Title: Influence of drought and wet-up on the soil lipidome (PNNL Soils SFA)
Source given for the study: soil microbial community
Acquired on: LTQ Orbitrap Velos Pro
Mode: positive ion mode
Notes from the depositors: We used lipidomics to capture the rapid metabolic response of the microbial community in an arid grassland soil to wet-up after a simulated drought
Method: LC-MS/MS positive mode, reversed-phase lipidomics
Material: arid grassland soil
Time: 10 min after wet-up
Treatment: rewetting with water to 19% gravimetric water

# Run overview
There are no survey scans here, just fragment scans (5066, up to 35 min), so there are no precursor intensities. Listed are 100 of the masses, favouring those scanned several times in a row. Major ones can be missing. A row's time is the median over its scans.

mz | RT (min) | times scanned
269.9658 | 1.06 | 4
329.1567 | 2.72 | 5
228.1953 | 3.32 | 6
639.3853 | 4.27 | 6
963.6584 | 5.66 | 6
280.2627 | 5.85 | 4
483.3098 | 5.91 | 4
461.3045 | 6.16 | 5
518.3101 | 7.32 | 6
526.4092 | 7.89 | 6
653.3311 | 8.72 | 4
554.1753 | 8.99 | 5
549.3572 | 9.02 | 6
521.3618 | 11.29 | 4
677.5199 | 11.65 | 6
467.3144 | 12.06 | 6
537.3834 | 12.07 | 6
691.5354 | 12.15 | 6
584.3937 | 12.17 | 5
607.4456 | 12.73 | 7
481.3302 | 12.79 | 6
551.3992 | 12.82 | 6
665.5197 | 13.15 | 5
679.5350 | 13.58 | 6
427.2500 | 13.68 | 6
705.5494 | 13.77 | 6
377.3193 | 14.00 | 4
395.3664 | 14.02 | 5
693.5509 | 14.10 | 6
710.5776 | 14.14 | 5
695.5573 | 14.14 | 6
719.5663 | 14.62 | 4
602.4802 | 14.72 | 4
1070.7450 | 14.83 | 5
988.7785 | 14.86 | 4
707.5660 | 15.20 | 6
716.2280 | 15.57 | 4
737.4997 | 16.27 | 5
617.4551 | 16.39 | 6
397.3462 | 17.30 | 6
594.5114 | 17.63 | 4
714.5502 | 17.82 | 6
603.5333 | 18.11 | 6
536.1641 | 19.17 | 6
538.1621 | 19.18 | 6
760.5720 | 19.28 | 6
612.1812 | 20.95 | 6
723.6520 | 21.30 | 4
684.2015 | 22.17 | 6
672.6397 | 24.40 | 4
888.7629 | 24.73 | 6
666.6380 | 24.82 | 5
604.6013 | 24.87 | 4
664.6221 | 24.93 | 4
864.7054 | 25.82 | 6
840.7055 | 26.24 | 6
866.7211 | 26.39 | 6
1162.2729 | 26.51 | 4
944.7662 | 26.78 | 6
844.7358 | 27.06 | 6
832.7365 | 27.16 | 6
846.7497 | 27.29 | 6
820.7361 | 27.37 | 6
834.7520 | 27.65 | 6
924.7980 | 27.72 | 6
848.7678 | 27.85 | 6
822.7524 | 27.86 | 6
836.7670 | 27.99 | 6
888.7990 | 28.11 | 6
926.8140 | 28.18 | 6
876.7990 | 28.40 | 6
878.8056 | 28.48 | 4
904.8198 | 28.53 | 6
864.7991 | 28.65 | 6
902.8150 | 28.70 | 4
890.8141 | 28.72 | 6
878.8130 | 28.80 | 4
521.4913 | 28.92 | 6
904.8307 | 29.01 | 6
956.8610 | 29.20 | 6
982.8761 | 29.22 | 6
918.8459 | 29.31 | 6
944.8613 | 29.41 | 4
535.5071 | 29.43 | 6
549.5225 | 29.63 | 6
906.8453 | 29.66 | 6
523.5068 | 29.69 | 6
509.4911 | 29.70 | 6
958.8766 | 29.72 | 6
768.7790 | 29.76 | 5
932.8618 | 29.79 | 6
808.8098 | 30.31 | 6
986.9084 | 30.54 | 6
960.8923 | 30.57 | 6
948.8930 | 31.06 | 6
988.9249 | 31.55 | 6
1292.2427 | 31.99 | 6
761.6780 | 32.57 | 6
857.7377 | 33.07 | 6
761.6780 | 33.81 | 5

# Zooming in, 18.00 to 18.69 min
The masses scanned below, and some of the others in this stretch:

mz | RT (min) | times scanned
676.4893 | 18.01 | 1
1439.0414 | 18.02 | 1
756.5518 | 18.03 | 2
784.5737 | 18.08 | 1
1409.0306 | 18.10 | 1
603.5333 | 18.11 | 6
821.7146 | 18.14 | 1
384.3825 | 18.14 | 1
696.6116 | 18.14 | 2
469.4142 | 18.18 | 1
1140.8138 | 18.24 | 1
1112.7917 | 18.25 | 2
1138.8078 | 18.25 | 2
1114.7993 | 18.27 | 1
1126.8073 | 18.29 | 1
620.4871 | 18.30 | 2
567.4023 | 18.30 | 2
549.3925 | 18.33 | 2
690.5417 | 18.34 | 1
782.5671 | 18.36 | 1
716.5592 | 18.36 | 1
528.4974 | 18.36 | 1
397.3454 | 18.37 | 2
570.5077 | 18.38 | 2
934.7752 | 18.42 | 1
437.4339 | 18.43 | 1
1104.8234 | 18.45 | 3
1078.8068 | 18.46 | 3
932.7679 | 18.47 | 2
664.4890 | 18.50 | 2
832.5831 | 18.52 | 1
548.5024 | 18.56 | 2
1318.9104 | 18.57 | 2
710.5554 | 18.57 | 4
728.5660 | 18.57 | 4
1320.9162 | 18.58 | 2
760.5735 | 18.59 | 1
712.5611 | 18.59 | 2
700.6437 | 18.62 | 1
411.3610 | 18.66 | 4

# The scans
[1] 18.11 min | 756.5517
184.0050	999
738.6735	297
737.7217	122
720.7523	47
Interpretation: Best ion formula, uncertain: C42H79NO8P+. This scan alone may not settle the call. Some main peaks are unassigned, so the spectrum may be mixed.

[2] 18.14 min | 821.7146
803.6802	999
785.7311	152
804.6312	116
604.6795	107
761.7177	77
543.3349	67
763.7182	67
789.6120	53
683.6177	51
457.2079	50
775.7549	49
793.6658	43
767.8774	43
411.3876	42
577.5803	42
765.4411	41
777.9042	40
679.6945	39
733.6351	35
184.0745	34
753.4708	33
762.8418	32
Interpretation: Best ion formula, uncertain: C58H93O2+. Another ion of the same compound would help confirm this. Some main peaks are unassigned, so the spectrum may be mixed.

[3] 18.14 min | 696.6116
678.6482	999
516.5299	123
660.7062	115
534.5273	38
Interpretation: Likely inorganic or metal-containing ion.

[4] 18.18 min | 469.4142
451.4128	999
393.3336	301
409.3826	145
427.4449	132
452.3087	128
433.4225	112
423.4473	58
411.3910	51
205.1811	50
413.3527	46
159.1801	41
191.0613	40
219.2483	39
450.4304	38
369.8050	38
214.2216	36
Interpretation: Ion formula C31H53N2O+; adduct and structure open. This scan alone may not settle the call. Some main peaks are unassigned, so the spectrum may be mixed.

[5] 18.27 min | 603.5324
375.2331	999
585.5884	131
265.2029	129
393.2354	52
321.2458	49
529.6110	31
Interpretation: Best ion formula, uncertain: C39H71O4+. Some main peaks are unassigned, so the spectrum may be mixed.

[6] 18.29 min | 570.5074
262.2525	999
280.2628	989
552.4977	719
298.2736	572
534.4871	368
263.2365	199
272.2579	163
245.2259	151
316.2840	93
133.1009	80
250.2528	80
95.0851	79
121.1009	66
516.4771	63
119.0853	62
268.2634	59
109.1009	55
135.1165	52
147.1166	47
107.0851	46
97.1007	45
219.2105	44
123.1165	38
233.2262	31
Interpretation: Ion C34H68NO5+, likely [M+H]+ of C34H67NO5; structure open.
Peaks: 95.0851 C7H11+; 97.1007 C7H13+; 107.0851 C8H11+; 109.1009 C8H13+; 119.0853 C9H11+; 121.1009 C9H13+; 133.1009 C10H13+; 135.1165 C10H15+; 147.1166 C11H15+; 219.2105 C16H27+; 245.2259 C18H29+; 250.2528 C17H32N+; 262.2525 C18H32N+; 263.2365 C18H31O+; 268.2634 C17H34NO+; 272.2579 C16H34NO2+; 280.2628 C18H34NO+; 298.2736 C18H36NO2+; 316.2840 C18H38NO3+; 516.4771 C34H62NO2+ (3 H2O lost); 534.4871 C34H64NO3+ (2 H2O lost); 552.4977 C34H66NO4+ (H2O lost)

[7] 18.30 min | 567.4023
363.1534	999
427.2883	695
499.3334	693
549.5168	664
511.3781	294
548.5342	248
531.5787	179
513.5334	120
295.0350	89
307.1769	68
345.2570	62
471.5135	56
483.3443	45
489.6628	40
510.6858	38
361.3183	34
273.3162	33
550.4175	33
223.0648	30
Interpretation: Best ion formula, uncertain: C36H55O5+. Some main peaks are unassigned, so the spectrum may be mixed.

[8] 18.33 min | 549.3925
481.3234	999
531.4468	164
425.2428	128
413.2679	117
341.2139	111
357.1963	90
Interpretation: Best ion formula, uncertain: C36H53O4+. Some main peaks are unassigned, so the spectrum may be mixed.

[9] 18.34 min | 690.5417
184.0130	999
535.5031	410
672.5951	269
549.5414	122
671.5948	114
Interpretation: Best ion formula, uncertain: C38H77NO7P+. This scan alone may not settle the call.

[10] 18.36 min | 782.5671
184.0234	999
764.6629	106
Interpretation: Likely the lipid PC 36:4 (C44H80NO8P, [M+H]+).
Peaks: 184.0234 C7H6NO5+

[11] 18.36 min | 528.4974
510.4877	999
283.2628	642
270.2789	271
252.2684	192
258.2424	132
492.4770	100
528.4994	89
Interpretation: A weak lead: Cer 32:0;O3, C32H65NO4, [M+H]+.
Peaks: 252.2684 C17H34N+; 258.2424 C15H32NO2+; 270.2789 C17H36NO+; 283.2628 C18H35O2+; 492.4770 C32H62NO2+ (2 H2O lost); 510.4877 C32H64NO3+ (H2O lost); 528.4994 C32H66NO4+ (precursor)

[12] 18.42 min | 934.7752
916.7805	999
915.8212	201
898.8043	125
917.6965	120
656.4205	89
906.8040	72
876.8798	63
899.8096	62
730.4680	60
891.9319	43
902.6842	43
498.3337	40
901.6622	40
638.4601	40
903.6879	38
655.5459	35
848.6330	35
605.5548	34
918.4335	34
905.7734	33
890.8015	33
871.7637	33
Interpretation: Best ion formula, uncertain: C60H102NO6+. What was isolated is the M+2 isotope of that ion.

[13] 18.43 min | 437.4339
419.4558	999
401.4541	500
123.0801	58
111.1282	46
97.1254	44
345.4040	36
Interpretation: Ion formula C29H57O2+; adduct and structure open. This scan alone may not settle the call. Some main peaks are unassigned, so the spectrum may be mixed.

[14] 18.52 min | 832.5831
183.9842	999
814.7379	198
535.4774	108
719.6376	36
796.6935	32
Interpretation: Best ion formula, uncertain: C48H83NO8P+. This scan alone may not settle the call. Some main peaks are unassigned, so the spectrum may be mixed.

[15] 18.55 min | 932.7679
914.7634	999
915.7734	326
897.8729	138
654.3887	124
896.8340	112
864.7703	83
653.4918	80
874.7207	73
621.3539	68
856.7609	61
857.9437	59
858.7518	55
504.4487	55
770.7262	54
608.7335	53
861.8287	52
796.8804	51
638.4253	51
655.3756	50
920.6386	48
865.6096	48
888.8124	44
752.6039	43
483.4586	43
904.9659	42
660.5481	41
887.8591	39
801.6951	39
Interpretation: Best ion formula, uncertain: C60H102NO6+.

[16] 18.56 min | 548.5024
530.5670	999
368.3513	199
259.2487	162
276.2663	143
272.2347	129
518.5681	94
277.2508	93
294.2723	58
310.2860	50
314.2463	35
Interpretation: Ion formula C35H66NO3+; adduct and structure open. This scan alone may not settle the call. Some main peaks are unassigned, so the spectrum may be mixed.

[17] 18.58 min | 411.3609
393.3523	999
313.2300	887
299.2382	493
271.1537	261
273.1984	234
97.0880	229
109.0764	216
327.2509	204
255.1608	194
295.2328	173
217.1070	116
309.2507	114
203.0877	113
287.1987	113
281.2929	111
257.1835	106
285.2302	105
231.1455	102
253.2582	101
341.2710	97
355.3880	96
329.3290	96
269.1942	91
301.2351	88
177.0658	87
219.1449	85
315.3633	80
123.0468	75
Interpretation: Best ion formula, uncertain: C29H47O+. Some main peaks are unassigned, so the spectrum may be mixed.

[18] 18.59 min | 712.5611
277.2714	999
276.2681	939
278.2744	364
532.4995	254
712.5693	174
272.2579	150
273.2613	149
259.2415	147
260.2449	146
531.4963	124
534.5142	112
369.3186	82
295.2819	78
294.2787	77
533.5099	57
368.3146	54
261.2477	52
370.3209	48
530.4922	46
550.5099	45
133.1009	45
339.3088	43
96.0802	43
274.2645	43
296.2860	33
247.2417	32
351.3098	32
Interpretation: Best ion formula, uncertain: C41H76NO8+. Class: Sphingolipids. What was isolated is the M+2 isotope of that ion.

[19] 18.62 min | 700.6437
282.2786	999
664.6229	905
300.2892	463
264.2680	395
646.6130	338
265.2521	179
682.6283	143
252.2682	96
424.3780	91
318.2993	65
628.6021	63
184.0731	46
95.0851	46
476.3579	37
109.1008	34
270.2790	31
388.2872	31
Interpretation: Ion C42H86NO6+, likely [M+H]+ of C42H85NO6; structure open. Class: Sphingolipids.
Peaks: 95.0851 C7H11+; 252.2682 C17H34N+; 264.2680 C18H34N+; 265.2521 C18H33O+; 282.2786 C18H36NO+; 300.2892 C18H38NO2+; 318.2993 C18H40NO3+; 628.6021 C42H78NO2+; 646.6130 C42H80NO3+ (3 H2O lost); 664.6229 C42H82NO4+ (2 H2O lost)

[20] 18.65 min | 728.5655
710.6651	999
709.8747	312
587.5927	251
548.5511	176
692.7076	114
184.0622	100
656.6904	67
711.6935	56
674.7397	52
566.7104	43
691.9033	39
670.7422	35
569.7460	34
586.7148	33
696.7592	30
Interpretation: Best ion formula, uncertain: C41H78NO9+. This scan alone may not settle the call. Some main peaks are unassigned, so the spectrum may be mixed.

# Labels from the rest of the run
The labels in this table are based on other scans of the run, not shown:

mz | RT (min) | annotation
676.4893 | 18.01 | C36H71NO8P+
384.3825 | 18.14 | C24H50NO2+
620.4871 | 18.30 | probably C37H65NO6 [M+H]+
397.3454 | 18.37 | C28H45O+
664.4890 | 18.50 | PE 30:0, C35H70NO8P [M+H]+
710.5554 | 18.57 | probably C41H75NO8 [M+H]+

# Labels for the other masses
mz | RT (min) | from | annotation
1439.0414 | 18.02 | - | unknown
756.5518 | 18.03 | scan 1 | tentatively C42H79NO8P+ (the spectrum may be mixed)
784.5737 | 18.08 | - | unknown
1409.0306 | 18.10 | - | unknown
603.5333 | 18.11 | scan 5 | tentatively C39H71O4+ (the spectrum may be mixed)
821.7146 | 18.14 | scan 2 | tentatively C58H93O2+ (the spectrum may be mixed)
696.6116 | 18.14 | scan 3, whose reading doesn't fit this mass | unknown
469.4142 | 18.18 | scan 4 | probably C31H53N2O+ (the spectrum may be mixed)
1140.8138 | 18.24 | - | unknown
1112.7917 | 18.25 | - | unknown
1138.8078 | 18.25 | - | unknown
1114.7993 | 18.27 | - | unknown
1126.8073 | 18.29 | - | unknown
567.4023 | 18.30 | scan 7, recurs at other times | tentatively C36H55O5+ (the spectrum may be mixed) (perhaps background, or a peak's tail)
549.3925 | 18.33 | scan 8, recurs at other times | tentatively C36H53O4+ (the spectrum may be mixed) (perhaps background, or a peak's tail)
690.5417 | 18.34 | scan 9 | tentatively C38H77NO7P+
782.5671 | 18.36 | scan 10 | likely PC 36:4, C44H80NO8P [M+H]+
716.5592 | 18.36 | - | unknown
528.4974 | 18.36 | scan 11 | tentatively Cer 32:0;O3, C32H65NO4 [M+H]+
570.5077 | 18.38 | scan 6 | probably C34H67NO5 [M+H]+
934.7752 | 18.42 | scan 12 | perhaps an isotope peak of C60H102NO6+
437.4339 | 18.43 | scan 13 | probably C29H57O2+ (the spectrum may be mixed)
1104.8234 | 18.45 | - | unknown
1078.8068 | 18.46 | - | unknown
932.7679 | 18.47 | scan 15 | tentatively C60H102NO6+
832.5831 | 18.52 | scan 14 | tentatively C48H83NO8P+ (the spectrum may be mixed)
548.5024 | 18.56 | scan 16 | probably C35H66NO3+ (the spectrum may be mixed)
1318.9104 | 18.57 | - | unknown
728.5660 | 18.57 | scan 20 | tentatively C41H78NO9+ (the spectrum may be mixed)
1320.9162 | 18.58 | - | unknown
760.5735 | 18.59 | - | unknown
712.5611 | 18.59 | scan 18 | perhaps an isotope peak of C41H76NO8+
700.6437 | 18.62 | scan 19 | probably C42H85NO6 [M+H]+
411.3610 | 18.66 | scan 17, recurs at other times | tentatively C29H47O+ (the spectrum may be mixed) (perhaps background, or a peak's tail)